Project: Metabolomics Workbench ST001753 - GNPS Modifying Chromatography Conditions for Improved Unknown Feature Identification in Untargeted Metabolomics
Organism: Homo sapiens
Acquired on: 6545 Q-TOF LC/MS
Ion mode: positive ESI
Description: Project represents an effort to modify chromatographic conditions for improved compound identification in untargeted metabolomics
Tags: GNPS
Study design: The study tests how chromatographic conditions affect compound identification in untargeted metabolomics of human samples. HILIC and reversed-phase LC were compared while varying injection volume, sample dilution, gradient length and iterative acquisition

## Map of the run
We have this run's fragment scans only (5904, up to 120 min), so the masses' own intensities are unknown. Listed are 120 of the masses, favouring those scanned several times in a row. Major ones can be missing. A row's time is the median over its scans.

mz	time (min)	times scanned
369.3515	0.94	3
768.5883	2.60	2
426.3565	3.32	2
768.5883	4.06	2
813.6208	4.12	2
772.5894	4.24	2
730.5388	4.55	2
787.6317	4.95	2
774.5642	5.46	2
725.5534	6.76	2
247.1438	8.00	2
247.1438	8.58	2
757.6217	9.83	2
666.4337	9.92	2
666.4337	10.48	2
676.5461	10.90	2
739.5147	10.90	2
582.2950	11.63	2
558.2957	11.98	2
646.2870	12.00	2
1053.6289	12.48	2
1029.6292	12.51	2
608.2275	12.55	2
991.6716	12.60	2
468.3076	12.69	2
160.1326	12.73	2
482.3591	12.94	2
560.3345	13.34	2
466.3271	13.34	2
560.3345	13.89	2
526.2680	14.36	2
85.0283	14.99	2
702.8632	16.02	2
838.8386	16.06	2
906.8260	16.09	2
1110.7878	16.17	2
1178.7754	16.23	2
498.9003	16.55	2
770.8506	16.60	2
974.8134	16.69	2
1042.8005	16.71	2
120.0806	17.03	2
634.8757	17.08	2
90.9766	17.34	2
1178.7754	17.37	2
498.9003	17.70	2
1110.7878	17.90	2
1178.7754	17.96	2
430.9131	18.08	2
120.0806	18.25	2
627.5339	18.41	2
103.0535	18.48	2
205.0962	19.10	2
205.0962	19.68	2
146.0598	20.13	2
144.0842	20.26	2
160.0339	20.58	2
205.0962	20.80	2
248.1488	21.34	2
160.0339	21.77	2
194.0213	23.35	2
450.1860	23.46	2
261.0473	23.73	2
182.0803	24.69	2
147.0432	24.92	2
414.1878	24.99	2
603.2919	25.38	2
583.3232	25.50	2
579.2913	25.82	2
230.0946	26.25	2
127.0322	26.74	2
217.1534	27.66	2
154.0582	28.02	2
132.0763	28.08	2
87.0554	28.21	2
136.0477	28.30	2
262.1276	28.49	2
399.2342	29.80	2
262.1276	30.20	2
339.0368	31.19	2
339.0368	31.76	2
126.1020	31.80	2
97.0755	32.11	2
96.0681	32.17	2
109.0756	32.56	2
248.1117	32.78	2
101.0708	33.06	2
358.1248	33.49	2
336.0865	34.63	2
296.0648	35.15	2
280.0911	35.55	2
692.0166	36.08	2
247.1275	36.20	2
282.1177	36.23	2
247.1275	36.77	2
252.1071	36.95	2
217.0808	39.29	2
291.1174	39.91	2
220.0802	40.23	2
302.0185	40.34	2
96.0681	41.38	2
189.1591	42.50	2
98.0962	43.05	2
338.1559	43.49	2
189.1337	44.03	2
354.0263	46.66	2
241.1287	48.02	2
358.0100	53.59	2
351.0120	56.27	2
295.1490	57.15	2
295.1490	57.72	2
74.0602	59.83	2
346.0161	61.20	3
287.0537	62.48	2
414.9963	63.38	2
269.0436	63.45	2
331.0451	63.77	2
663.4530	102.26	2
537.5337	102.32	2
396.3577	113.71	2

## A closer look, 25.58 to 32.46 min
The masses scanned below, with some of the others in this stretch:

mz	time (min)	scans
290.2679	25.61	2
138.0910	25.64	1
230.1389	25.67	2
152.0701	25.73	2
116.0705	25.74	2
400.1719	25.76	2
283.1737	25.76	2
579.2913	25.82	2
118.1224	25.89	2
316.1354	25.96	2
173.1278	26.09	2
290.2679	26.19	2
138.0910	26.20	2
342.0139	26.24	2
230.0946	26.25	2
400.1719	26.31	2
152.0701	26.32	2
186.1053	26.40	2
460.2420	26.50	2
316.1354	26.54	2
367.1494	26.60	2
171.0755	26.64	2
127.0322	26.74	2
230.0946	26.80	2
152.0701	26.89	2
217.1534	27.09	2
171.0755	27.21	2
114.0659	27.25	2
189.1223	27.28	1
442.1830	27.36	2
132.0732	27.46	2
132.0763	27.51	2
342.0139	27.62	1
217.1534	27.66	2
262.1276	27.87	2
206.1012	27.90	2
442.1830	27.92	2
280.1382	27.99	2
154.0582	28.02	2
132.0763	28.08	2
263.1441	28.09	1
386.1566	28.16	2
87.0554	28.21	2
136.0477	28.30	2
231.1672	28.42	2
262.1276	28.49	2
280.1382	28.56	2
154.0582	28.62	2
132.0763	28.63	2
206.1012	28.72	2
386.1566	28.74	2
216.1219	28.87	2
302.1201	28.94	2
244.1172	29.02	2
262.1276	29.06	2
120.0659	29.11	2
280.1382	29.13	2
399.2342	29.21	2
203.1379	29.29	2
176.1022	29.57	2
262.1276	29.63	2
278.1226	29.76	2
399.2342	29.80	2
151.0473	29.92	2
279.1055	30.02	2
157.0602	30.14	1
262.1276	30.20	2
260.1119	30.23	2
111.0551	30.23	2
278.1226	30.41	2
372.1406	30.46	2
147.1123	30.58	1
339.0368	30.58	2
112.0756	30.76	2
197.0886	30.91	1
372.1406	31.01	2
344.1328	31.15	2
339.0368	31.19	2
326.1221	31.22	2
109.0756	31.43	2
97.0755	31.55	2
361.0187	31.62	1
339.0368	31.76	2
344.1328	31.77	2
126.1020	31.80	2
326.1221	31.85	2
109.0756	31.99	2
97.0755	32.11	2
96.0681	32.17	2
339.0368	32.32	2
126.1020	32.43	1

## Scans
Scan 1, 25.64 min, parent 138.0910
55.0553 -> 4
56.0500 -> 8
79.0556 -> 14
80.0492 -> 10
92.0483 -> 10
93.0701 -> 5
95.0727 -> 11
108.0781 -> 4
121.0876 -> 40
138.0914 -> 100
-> Ion formula C8H12NO+; adduct and structure open. Class: Pyridines and derivatives.
Structure candidates for C8H12NO [M]+, most likely first:
1-hydroxy-2,3,4-trimethylpyridin-1-ium, Cc1cc[n+](O)c(C)c1C, p=0.15
1-hydroxy-2,4,6-trimethylpyridin-1-ium, Cc1cc(C)[n+](O)c(C)c1, p=0.10
1-hydroxy-2,3,6-trimethylpyridin-1-ium, Cc1ccc(C)[n+](O)c1C, p=0.10
1-hydroxy-3,4,5-trimethylpyridin-1-ium, Cc1c[n+](O)cc(C)c1C, p=0.08
1-hydroxy-2,4,5-trimethylpyridin-1-ium, Cc1cc(C)[n+](O)cc1C, p=0.06
not listed, p=0.51
Fragment ions:
55.0553 C4H7+ (loss of C4H5NO)
56.0500 C3H6N+ (loss of C5H6O)
80.0492 C5H6N+ (loss of C3H6O)
92.0483 C6H6N+ (loss of C2H6O)
93.0701 C7H9+ (loss of CH3NO)
138.0914 C8H12NO+ precursor

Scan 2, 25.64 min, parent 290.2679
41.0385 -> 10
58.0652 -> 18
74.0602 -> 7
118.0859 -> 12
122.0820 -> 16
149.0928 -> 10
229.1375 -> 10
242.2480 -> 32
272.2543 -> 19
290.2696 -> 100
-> Ion formula C16H36NO3+; adduct and structure open.
Fragment ions:
41.0385 C3H5+
58.0652 C3H8N+
74.0602 C3H8NO+
118.0859 C5H12NO2+
122.0820 C4H12NO3+
242.2480 C15H32NO+ (loss of CH4O2)
290.2696 C16H36NO3+ precursor

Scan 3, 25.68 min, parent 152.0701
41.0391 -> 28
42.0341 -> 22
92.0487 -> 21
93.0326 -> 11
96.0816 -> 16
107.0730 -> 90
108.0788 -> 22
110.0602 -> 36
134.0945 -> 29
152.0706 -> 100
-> Likely formula C8H9NO2 ([M+H]+, ion C8H10NO2+).
Structure candidates, most likely first:
2-(6-methyl-3-pyridinyl)acetic acid, Cc1ccc(CC(=O)O)cn1 as [M+H]+, p=0.13
1,6-dimethylpyridin-1-ium-2-carboxylic acid, Cc1cccc(C(=O)O)[n+]1C as [M]+, p=0.05
2-(1-methylpyridin-1-ium-4-yl)acetic acid, C[n+]1ccc(CC(=O)O)cc1 as [M]+, p=0.04
2-(3-methylpyridin-1-ium-1-yl)acetic acid, Cc1ccc[n+](CC(=O)O)c1 as [M]+, p=0.03
not listed, p=0.75
Fragment ions:
41.0391 C3H5+
42.0341 C2H4N+
92.0487 C6H6N+ (loss of C2H4O2)
93.0326 C6H5O+ (loss of C2H5NO)
96.0816 C6H10N+ (loss of C2O2)
110.0602 C6H8NO+ (loss of C2H2O)
152.0706 C8H10NO2+ precursor

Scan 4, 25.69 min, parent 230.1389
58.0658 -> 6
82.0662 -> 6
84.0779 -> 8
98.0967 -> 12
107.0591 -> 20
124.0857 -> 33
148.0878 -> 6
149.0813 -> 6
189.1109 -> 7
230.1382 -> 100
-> Ion formula C12H16N5+; adduct and structure open. Class: Diazines.
Fragment ions:
58.0658 C3H8N+
82.0662 C5H8N+
98.0967 C6H12N+
107.0591 C6H7N2+
124.0857 C6H10N3+
148.0878 C8H10N3+ (loss of C4H6N2)
149.0813 C7H9N4+ (loss of C5H7N)
230.1382 C12H16N5+ precursor

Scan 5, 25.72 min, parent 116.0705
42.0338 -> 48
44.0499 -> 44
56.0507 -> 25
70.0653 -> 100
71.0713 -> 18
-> Ion formula C5H10NO2+; adduct and structure open.
Fragment ions:
42.0338 C2H4N+ (loss of C3H6O2)
44.0499 C2H6N+ (loss of C3H4O2)
56.0507 C3H6N+ (loss of C2H4O2)
70.0653 C4H8N+ (loss of CH2O2)

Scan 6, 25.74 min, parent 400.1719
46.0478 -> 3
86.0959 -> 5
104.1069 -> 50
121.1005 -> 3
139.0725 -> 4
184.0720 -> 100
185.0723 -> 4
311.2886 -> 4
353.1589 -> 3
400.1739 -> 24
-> A weak lead: LPC 7:1;O2, C15H30NO9P, [M+H]+.
Fragment ions:
86.0959 C5H12N+
104.1069 C5H14NO+
184.0720 C5H15NO4P+
400.1739 C15H31NO9P+ precursor

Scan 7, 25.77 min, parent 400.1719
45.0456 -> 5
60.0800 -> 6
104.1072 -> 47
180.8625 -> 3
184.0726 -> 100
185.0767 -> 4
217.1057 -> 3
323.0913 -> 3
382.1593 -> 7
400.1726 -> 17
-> A weak lead: LPC 7:1;O2, C15H30NO9P, [M+H]+.
Fragment ions:
60.0800 C3H10N+
104.1072 C5H14NO+
184.0726 C5H15NO4P+
382.1593 C15H29NO8P+ (loss of H2O)
400.1726 C15H31NO9P+ precursor

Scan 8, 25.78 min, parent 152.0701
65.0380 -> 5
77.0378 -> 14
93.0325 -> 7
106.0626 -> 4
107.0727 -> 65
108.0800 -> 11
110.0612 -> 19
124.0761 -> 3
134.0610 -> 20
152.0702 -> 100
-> Ion formula C8H10NO2+; adduct and structure open.
Fragment ions:
65.0380 C5H5+ (loss of C3H5NO2)
77.0378 C6H5+ (loss of C2H5NO2)
93.0325 C6H5O+ (loss of C2H5NO)
108.0800 C7H10N+ (loss of CO2)
110.0612 C6H8NO+ (loss of C2H2O)
124.0761 C7H10NO+ (loss of CO)
134.0610 C8H8NO+ (loss of H2O)
152.0702 C8H10NO2+ precursor

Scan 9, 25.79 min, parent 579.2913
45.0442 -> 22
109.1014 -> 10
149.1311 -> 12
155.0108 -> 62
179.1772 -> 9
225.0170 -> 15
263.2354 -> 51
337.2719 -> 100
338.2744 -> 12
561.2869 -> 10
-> Tentative composition C27H48O11P+.
Fragment ions:
109.1014 C8H13+
149.1311 C11H17+
155.0108 C3H8O5P+
263.2354 C18H31O+
337.2719 C21H37O3+

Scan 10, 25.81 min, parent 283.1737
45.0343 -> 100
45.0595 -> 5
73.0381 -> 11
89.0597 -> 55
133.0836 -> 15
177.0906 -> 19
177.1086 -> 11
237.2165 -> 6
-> Tentative composition C12H27O7+. May be an in-source fragment.
Fragment ions:
45.0343 C2H5O+
89.0597 C4H9O2+

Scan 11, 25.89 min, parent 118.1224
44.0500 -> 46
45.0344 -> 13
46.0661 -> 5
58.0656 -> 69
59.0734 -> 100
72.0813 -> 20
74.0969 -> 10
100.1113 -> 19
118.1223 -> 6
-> Likely N,N-Diethylethanolamine, CCN(CC)CCO (C6H15NO, [M+H]+).
Structure candidates for C6H15NO [M+H]+, most likely first:
N,N-Diethylethanolamine, CCN(CC)CCO, p=0.80
not listed, p=0.20
Fragment ions:
44.0500 C2H6N+ (loss of C4H10O)
45.0344 C2H5O+ (loss of C4H11N)
46.0661 C2H8N+ (loss of C4H8O)
58.0656 C3H8N+ (loss of C3H8O)
72.0813 C4H10N+ (loss of C2H6O)
74.0969 C4H12N+ (loss of C2H4O)
100.1113 C6H14N+ (loss of H2O)
118.1223 C6H16NO+ precursor

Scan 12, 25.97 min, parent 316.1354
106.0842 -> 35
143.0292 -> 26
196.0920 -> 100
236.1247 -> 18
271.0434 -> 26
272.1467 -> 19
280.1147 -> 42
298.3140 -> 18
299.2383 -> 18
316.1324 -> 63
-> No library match. Formula: undetermined. Mass differences fit 2 H2O to 280.1147, CO2 to 272.1467.

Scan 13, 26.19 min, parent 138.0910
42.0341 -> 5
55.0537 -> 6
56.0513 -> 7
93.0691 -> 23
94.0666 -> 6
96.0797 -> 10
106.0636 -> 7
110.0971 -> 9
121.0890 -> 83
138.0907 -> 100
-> Likely formula C8H11NO ([M+H]+, ion C8H12NO+).
Structure candidates, most likely first:
2,4,6-Trimethylpyridine 1-oxide, Cc1cc(C)[n+]([O-])c(C)c1 as [M+H]+, p=0.25
1-hydroxy-2,4,5-trimethylpyridin-1-ium, Cc1cc(C)[n+](O)cc1C as [M]+, p=0.13
1-hydroxy-2,3,6-trimethylpyridin-1-ium, Cc1ccc(C)[n+](O)c1C as [M]+, p=0.09
1-hydroxy-2,3,4-trimethylpyridin-1-ium, Cc1cc[n+](O)c(C)c1C as [M]+, p=0.07
2,3,5-trimethyl-1-oxidopyridin-1-ium, Cc1cc(C)c(C)[n+]([O-])c1 as [M+H]+, p=0.04
not listed, p=0.42
Fragment ions:
42.0341 C2H4N+ (loss of C6H8O)
55.0537 C4H7+ (loss of C4H5NO)
93.0691 C7H9+ (loss of CH3NO)
96.0797 C6H10N+ (loss of C2H2O)
110.0971 C7H12N+ (loss of CO)
138.0907 C8H12NO+ precursor

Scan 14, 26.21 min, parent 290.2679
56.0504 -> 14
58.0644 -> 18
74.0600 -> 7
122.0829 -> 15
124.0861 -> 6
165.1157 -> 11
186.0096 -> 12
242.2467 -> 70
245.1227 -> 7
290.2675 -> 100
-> Tentatively N,N-bis(2-hydroxyethyl)dodecan-1-amine oxide, CCCCCCCCCCCC[N+]([O-])(CCO)CCO or a related isomer (C16H35NO3, [M+H]+).
Structure candidates for C16H35NO3 [M+H]+, most likely first:
N,N-bis(2-hydroxyethyl)dodecan-1-amine oxide, CCCCCCCCCCCC[N+]([O-])(CCO)CCO, p=0.29
not listed, p=0.71
Fragment ions:
56.0504 C3H6N+
58.0644 C3H8N+
74.0600 C3H8NO+
242.2467 C15H32NO+ (loss of CH4O2)
290.2675 C16H36NO3+ precursor

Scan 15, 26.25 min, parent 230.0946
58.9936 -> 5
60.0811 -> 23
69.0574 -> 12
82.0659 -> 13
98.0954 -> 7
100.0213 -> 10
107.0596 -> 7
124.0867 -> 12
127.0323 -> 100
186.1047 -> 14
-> Formula C9H15N3O2S, ion [M+H]+. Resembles Ergothioneine (C[N+](C)(C)C(Cc1c[nH]c(=S)[nH]1)C(=O)[O-]) but not peak for peak; possibly an isomer.
Fragment ions:
60.0811 C3H10N+
100.0213 C4H6NS+
127.0323 C5H7N2S+
186.1047 C8H16N3S+ (loss of CO2)

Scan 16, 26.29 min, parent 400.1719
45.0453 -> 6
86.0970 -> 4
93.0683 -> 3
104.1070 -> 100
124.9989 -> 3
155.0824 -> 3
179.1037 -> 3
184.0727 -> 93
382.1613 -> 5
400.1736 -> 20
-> A weak lead: LPC 7:1;O2, C15H30NO9P, [M+H]+.
Fragment ions:
104.1070 C5H14NO+
184.0727 C5H15NO4P+
382.1613 C15H29NO8P+ (loss of H2O)
400.1736 C15H31NO9P+ precursor

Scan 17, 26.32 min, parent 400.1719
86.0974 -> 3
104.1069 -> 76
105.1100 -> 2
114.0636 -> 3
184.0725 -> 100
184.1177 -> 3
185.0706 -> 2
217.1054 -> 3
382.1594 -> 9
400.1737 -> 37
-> A weak lead: LPC 7:1;O2, C15H30NO9P, [M+H]+.
Fragment ions:
104.1069 C5H14NO+
184.0725 C5H15NO4P+
382.1594 C15H29NO8P+ (loss of H2O)
400.1737 C15H31NO9P+ precursor

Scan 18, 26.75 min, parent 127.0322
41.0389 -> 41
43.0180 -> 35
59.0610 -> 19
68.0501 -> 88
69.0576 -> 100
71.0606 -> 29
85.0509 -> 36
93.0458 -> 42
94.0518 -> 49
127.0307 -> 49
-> Tentative composition C5H7N2S+. May be an in-source fragment.
Fragment ions:
41.0389 C3H5+ (loss of C2H2N2S)
68.0501 C4H6N+ (loss of CHNS)
93.0458 C5H5N2+ (loss of H2S)

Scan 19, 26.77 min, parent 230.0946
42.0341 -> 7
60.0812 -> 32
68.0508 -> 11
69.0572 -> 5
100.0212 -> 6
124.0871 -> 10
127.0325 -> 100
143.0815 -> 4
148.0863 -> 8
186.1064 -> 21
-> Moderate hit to Ergothioneine, C[N+](C)(C)C(Cc1c[nH]c(=S)[nH]1)C(=O)[O-]; C9H15N3O2S as [M+H]+. The formula is firmer than the structure.
Fragment ions:
42.0341 C2H4N+
60.0812 C3H10N+
100.0212 C4H6NS+
127.0325 C5H7N2S+
186.1064 C8H16N3S+ (loss of CO2)

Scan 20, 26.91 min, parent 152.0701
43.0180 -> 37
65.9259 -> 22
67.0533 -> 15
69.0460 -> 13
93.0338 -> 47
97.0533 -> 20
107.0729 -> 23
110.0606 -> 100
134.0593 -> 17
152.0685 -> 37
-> Ion formula C8H10NO2+; adduct and structure open.
Fragment ions:
43.0180 C2H3O+
67.0533 C5H7+ (loss of C3H3NO2)
93.0338 C6H5O+ (loss of C2H5NO)
110.0606 C6H8NO+ (loss of C2H2O)
134.0593 C8H8NO+ (loss of H2O)

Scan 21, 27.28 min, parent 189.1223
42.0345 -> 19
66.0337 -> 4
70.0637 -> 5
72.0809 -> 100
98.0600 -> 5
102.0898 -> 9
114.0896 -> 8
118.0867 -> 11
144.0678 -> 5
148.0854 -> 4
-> Likely formula C8H16N2O3 ([M+H]+, ion C8H17N2O3+).
Structure candidates for C8H16N2O3 [M+H]+, most likely first:
Ala-Val, CC(N)C(=O)NC(C(=O)O)C(C)C, p=0.15
Val-L-Ala, CC(NC(=O)C(N)C(C)C)C(=O)O, p=0.08
2-(3-aminopropanoylamino)-3-methylbutanoic acid, CC(C)C(NC(=O)CCN)C(=O)O, p=0.05
not listed, p=0.72
Fragment ions:
42.0345 C2H4N+
66.0337 C4H4N+
72.0809 C4H10N+
98.0600 C5H8NO+ (loss of C3H9NO2)
118.0867 C5H12NO2+ (loss of C3H5NO)

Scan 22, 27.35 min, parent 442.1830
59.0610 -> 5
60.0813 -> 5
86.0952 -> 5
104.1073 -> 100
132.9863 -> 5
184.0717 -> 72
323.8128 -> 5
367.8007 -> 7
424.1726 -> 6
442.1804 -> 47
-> Tentative composition C17H33NO10P+.
Fragment ions:
60.0813 C3H10N+
86.0952 C5H12N+
104.1073 C5H14NO+
184.0717 C5H15NO4P+
424.1726 C17H31NO9P+ (loss of H2O)
442.1804 C17H33NO10P+ precursor

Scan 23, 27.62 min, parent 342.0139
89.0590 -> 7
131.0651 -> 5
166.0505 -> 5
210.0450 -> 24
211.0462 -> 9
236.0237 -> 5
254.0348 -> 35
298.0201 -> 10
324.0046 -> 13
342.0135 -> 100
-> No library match. Ranked ion formulas (unconfirmed): C9H13ClN3O7S+ 0.11. Mass differences fit H2O to 324.0046. Low-mass fragments fit 89.0590 C4H9O2+.

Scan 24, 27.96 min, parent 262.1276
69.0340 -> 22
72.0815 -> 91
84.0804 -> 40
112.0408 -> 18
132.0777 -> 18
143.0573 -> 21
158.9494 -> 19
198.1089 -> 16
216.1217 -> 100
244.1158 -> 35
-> Likely formula C11H19NO6 ([M+H]+, ion C11H20NO6+). A better scan would help confirm this.
Fragment ions:
69.0340 C4H5O+
72.0815 C4H10N+
84.0804 C5H10N+
216.1217 C10H18NO4+ (loss of CH2O2)

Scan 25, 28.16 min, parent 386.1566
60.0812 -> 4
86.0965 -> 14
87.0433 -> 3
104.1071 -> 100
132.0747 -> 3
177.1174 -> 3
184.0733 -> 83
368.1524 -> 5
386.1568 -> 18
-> A weak lead: LPC 6:1;O2, C14H28NO9P, [M+H]+.
Fragment ions:
86.0965 C5H12N+
104.1071 C5H14NO+
184.0733 C5H15NO4P+
386.1568 C14H29NO9P+ precursor

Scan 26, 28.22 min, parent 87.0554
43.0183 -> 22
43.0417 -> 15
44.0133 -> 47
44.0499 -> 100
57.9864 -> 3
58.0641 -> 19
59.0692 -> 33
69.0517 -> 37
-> Likely formula C3H6N2O ([M+H]+, ion C3H7N2O+).
Structure candidates for C3H6N2O [M+H]+, most likely first:
2-Imidazolidinone, O=C1NCCN1, p=0.32
4-methyl-1,3-diazetidin-2-one, CC1NC(=O)N1, p=0.05
4,5-dihydro-1,3-oxazol-2-amine, NC1=NCCO1, p=0.03
not listed, p=0.60
Fragment ions:
43.0183 C2H3O+ (loss of CH4N2)
44.0133 CH2NO+ (loss of C2H5N)
44.0499 C2H6N+ (loss of HNCO)

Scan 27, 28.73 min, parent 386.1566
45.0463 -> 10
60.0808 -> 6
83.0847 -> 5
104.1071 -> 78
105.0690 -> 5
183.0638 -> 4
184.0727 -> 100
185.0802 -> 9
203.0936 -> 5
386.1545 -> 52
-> A weak lead: LPC 6:1;O2, C14H28NO9P, [M+H]+.
Fragment ions:
60.0808 C3H10N+
83.0847 C6H11+
104.1071 C5H14NO+
105.0690 C8H9+
183.0638 C9H11O4+
184.0727 C5H15NO4P+
185.0802 C9H13O4+
386.1545 C14H29NO9P+ precursor

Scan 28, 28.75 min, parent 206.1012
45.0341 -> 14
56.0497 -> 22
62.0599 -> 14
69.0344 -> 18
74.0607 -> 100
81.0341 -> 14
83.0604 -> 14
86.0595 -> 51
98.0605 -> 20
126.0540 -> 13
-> Ion formula C8H16NO5+; adduct and structure open.
Structure candidates for C8H17NO6 [M+H-H2O]+, most likely first:
O=CC(NCCO)C(O)C(O)C(O)CO (in silico), p=0.11
O=C(CNCCO)C(O)C(O)C(O)CO (in silico), p=0.04
not listed, p=0.85
Fragment ions:
45.0341 C2H5O+
56.0497 C3H6N+
62.0599 C2H8NO+
69.0344 C4H5O+
74.0607 C3H8NO+
81.0341 C5H5O+
86.0595 C4H8NO+
98.0605 C5H8NO+
126.0540 C6H8NO2+

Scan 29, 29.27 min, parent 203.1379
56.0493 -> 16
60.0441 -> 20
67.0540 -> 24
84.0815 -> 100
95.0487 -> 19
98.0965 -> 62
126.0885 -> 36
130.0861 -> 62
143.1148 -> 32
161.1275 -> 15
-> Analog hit: a known compound | CCCNCCCCC(NC(C)=O)C(=O)O | [M+H]+ | delta -28.0313 | -C2H4. 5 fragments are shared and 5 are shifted. Ion C9H19N2O3+, neutral C9H18N2O3. The formula is firmer than the structure.
Fragment ions:
56.0493 C3H6N+
84.0815 C5H10N+
98.0965 C6H12N+
130.0861 C6H12NO2+ (loss of C3H7NO)
161.1275 C7H17N2O2+ (loss of C2H2O)

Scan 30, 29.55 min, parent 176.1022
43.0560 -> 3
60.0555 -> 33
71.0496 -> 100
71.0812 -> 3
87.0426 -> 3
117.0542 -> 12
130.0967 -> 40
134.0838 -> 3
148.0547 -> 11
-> Likely formula C6H13N3O3 ([M+H]+, ion C6H14N3O3+).
Structure candidates for C6H13N3O3 [M+H]+, most likely first:
5-Guanidino-2-hydroxypentanoic acid, N=C(N)NCCCC(O)C(=O)O, p=0.48
not listed, p=0.52
Fragment ions:
71.0496 C4H7O+
117.0542 C5H9O3+ (loss of CH5N3)
130.0967 C5H12N3O+ (loss of CH2O2)

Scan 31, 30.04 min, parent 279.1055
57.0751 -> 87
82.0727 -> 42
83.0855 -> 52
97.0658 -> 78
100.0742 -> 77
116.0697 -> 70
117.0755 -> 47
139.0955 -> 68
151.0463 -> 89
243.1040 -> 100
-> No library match. Formula: undetermined. Low-mass fragments fit 116.0697 C5H10NO2+, 97.0658 C6H9O+, 83.0855 C6H11+.

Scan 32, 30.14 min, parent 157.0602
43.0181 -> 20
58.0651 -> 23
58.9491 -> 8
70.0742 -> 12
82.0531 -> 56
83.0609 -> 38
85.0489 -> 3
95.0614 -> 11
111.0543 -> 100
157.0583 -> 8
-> Likely O=C(O)C(O)Cc1c[nH]cn1 (C6H8N2O3, [M+H]+).
Structure candidates for C6H8N2O3 [M+H]+, most likely first:
O=C(O)C(O)Cc1c[nH]cn1, p=0.79
not listed, p=0.21
Fragment ions:
43.0181 C2H3O+
58.0651 C3H8N+ (loss of C3HNO3)
83.0609 C4H7N2+ from *Cc1c[nH]cn1
95.0614 C5H7N2+ (loss of CH2O3)
111.0543 C5H7N2O+ (loss of CH2O2)

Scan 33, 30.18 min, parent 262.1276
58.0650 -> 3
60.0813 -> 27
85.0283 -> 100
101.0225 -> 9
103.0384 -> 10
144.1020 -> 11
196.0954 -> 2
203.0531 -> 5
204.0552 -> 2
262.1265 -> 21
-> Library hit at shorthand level: CAR 4:1;O2 | C11H19NO6 | [M+H]+. The places of the oxygens and of any double bond are not determined.
Fragment ions:
60.0813 C3H10N+
85.0283 C4H5O2+
101.0225 C4H5O3+
103.0384 C4H7O3+
144.1020 C7H14NO2+
262.1265 C11H20NO6+ precursor

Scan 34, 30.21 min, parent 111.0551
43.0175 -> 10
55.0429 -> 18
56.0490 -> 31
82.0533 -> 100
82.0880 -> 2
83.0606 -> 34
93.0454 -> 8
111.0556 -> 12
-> Likely formula C5H6N2O ([M+H]+, ion C5H7N2O+).
Structure candidates for C5H6N2O [M+H]+, most likely first:
Imidazole-4-acetaldehyde, O=CCc1c[nH]cn1, p=0.48
not listed, p=0.52
Fragment ions:
43.0175 C2H3O+ (loss of C3H4N2)
56.0490 C3H6N+ (loss of C2HNO)
83.0606 C4H7N2+ (loss of CO)
93.0454 C5H5N2+ (loss of H2O)
111.0556 C5H7N2O+ precursor

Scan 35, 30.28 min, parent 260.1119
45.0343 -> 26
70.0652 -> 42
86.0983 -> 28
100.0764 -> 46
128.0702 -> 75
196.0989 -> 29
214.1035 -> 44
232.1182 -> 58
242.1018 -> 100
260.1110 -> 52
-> Ion formula C11H18NO6+; adduct and structure open.
Structure candidates for C11H19NO7 [M+H-H2O]+, most likely first:
O=C(CN1CCCC1C(=O)O)C(O)C(O)C(O)CO, p=0.34
N-(1-Deoxy-1-fructosyl)proline, O=C(O)C1CCCN1CC1(O)OC(CO)C(O)C1O, p=0.08
not listed, p=0.58
Fragment ions:
45.0343 C2H5O+
70.0652 C4H8N+
100.0764 C5H10NO+
128.0702 C6H10NO2+
232.1182 C10H18NO5+ (loss of CO)
242.1018 C11H16NO5+ (loss of H2O)
260.1110 C11H18NO6+ precursor

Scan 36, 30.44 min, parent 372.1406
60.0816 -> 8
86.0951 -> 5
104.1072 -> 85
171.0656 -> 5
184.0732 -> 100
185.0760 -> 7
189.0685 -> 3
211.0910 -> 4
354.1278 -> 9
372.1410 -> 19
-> Likely formula C13H26NO9P ([M+H]+, ion C13H27NO9P+).
Fragment ions:
60.0816 C3H10N+
86.0951 C5H12N+
104.1072 C5H14NO+
171.0656 C8H11O4+
184.0732 C5H15NO4P+
372.1410 C13H27NO9P+ precursor

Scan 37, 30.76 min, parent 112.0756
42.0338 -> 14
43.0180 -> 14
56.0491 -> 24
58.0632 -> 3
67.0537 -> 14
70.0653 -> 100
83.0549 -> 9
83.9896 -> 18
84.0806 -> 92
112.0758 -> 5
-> Likely formula C6H9NO ([M+H]+, ion C6H10NO+).
Structure candidates, most likely first:
cycloleucine, NC1(C(=O)O)CCCC1 as [M+H-H2O]+, p=0.04
2-ethyl-1H-pyrrol-3-ol, CCc1[nH]ccc1O as [M+H]+, p=0.03
3-ethylfuran-2-amine, CCc1ccoc1N as [M+H]+, p=0.03
not listed, p=0.90
Fragment ions:
42.0338 C2H4N+ (loss of C4H6O)
43.0180 C2H3O+ (loss of C4H7N)
56.0491 C3H6N+ (loss of C3H4O)
67.0537 C5H7+ (loss of CH3NO)
70.0653 C4H8N+ (loss of C2H2O)
84.0806 C5H10N+ (loss of CO)
112.0758 C6H10NO+ precursor

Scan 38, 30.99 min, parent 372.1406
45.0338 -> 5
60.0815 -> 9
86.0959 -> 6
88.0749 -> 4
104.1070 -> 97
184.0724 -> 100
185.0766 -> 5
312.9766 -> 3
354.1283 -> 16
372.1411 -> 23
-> Likely formula C13H26NO9P ([M+H]+, ion C13H27NO9P+). Class: Glycerophospholipids.
Fragment ions:
45.0338 C2H5O+
60.0815 C3H10N+
86.0959 C5H12N+
104.1070 C5H14NO+
184.0724 C5H15NO4P+
354.1283 C13H25NO8P+ (loss of H2O)
372.1411 C13H27NO9P+ precursor

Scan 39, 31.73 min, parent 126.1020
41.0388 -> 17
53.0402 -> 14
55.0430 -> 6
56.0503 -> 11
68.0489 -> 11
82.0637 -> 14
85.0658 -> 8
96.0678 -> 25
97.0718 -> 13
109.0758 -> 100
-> Likely formula C6H11N3 ([M+H]+, ion C6H12N3+). Class: Organonitrogen compounds.
Fragment ions:
41.0388 C3H5+ (loss of C3H7N3)
56.0503 C3H6N+ (loss of C3H6N2)
68.0489 C4H6N+ (loss of C2H6N2)
109.0758 C6H9N2+ (loss of NH3)

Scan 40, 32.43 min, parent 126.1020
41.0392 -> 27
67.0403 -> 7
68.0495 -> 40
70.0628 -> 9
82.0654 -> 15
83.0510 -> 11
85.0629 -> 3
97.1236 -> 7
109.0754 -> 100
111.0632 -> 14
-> Likely formula C6H11N3 ([M+H]+, ion C6H12N3+).
Fragment ions:
41.0392 C3H5+ (loss of C3H7N3)
68.0495 C4H6N+ (loss of C2H6N2)
82.0654 C5H8N+ (loss of CH4N2)
109.0754 C6H9N2+ (loss of NH3)

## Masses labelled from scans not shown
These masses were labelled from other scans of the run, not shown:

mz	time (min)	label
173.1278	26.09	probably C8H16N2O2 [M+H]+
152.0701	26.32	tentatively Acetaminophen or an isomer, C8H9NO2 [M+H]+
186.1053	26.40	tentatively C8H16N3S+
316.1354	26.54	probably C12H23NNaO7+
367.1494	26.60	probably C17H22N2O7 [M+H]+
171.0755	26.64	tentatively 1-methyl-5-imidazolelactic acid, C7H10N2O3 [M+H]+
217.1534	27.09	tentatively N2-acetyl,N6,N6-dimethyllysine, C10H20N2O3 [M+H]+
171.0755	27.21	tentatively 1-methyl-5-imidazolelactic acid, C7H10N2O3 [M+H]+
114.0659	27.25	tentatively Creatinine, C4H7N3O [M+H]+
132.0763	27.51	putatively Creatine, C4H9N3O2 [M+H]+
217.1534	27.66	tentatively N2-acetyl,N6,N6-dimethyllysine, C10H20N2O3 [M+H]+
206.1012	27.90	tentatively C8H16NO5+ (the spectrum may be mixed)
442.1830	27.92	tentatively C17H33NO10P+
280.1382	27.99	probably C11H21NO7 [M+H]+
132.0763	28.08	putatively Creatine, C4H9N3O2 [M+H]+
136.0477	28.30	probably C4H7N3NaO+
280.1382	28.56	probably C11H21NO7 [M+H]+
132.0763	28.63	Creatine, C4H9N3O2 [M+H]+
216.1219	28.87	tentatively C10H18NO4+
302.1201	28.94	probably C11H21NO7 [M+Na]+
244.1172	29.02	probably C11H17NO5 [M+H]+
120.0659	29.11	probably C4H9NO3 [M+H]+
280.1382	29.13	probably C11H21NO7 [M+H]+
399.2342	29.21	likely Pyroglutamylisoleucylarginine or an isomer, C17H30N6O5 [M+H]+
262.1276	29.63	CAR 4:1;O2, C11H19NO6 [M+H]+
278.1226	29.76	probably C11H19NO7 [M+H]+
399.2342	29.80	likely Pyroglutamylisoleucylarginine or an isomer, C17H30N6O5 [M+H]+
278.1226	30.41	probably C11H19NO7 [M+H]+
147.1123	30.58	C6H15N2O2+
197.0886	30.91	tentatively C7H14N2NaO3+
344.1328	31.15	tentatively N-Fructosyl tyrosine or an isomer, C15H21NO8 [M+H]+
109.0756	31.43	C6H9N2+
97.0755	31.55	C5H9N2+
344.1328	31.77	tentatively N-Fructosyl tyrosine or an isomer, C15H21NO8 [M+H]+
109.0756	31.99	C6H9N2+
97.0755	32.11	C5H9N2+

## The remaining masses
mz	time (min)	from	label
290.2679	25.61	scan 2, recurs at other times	C16H36NO3+ (perhaps background, or a peak's tail)
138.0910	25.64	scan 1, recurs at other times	C8H12NO+ (perhaps background, or a peak's tail)
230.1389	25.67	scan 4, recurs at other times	C12H16N5+ (perhaps background, or a peak's tail)
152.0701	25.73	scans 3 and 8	probably C8H9NO2 [M+H]+
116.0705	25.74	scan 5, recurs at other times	C5H10NO2+ (perhaps background, or a peak's tail)
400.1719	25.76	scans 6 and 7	tentatively LPC 7:1;O2, C15H30NO9P [M+H]+
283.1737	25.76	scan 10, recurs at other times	tentatively C12H27O7+ (perhaps background, or a peak's tail)
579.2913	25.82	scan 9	tentatively C27H48O11P+
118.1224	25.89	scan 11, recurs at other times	likely N,N-Diethylethanolamine, C6H15NO [M+H]+, usually a lab contaminant (perhaps background, or a peak's tail)
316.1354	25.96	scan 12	unassigned
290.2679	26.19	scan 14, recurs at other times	tentatively N,N-bis(2-hydroxyethyl)dodecan-1-amine oxide or an isomer, C16H35NO3 [M+H]+, usually a lab contaminant (perhaps background, or a peak's tail)
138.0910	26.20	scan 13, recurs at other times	probably C8H11NO [M+H]+ (perhaps background, or a peak's tail)
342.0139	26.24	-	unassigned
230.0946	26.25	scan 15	tentatively Ergothioneine or an isomer, C9H15N3O2S [M+H]+
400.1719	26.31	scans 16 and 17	tentatively LPC 7:1;O2, C15H30NO9P [M+H]+
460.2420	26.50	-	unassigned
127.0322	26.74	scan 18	tentatively C5H7N2S+
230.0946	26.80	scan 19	tentatively Ergothioneine or an isomer, C9H15N3O2S [M+H]+
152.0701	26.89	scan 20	C8H10NO2+
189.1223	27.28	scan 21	probably C8H16N2O3 [M+H]+
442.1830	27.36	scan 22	tentatively C17H33NO10P+
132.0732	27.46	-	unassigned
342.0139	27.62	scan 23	unassigned
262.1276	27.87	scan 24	probably C11H19NO6 [M+H]+
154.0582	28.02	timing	probably [M+Na]+ of the molecule that gives 132.0763 (putatively Creatine)
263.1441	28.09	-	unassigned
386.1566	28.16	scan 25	tentatively LPC 6:1;O2, C14H28NO9P [M+H]+
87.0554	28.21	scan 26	probably C3H6N2O [M+H]+
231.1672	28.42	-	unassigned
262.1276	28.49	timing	probably [M+H-H2O]+ of the molecule that gives 280.1382 (C11H21NO7)
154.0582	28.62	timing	probably [M+Na]+ of the molecule that gives 132.0763 (Creatine)
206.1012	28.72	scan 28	C8H16NO5+
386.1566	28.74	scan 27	tentatively LPC 6:1;O2, C14H28NO9P [M+H]+
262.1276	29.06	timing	probably [M+H-H2O]+ of the molecule that gives 280.1382 (C11H21NO7)
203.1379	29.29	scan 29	probably C9H18N2O3 [M+H]+
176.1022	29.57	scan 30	probably C6H13N3O3 [M+H]+
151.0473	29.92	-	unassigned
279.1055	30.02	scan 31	unassigned
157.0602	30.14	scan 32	likely O=C(O)C(O)Cc1c[nH]cn1, C6H8N2O3 [M+H]+
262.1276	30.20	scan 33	putatively CAR 4:1;O2, C11H19NO6 [M+H]+
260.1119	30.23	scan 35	C11H18NO6+
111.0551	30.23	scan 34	probably C5H6N2O [M+H]+
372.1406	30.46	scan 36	probably C13H26NO9P [M+H]+
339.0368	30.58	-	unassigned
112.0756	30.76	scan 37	probably C6H9NO [M+H]+
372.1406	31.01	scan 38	probably C13H26NO9P [M+H]+
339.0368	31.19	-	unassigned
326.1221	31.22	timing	probably [M+H-H2O]+ of the molecule that gives 344.1328 (tentatively N-Fructosyl tyrosine or an isomer)
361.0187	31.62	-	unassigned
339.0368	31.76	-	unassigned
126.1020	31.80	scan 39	probably C6H11N3 [M+H]+
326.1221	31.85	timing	probably [M+H-H2O]+ of the molecule that gives 344.1328 (tentatively N-Fructosyl tyrosine or an isomer)
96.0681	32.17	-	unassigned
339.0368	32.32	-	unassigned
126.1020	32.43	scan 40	probably C6H11N3 [M+H]+

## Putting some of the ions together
- At 28.08 min, 2 masses probably come from one molecule, putatively Creatine (C4H9N3O2): 132.0763 [M+H]+ and 154.0582 [M+Na]+.
- At 28.56 min, 2 masses probably come from one molecule, C11H21NO7: 280.1382 [M+H]+ and 262.1276 [M+H-H2O]+.
- At 28.63 min, 2 masses probably come from one molecule, Creatine (C4H9N3O2): 132.0763 [M+H]+ and 154.0582 [M+Na]+.
- At 29.13 min, 2 masses probably come from one molecule, C11H21NO7: 280.1382 [M+H]+ and 262.1276 [M+H-H2O]+.
- At 31.15 min, 2 masses probably come from one molecule, tentatively N-Fructosyl tyrosine or an isomer (C15H21NO8): 344.1328 [M+H]+ and 326.1221 [M+H-H2O]+.
- At 31.77 min, 2 masses probably come from one molecule, tentatively N-Fructosyl tyrosine or an isomer (C15H21NO8): 344.1328 [M+H]+ and 326.1221 [M+H-H2O]+.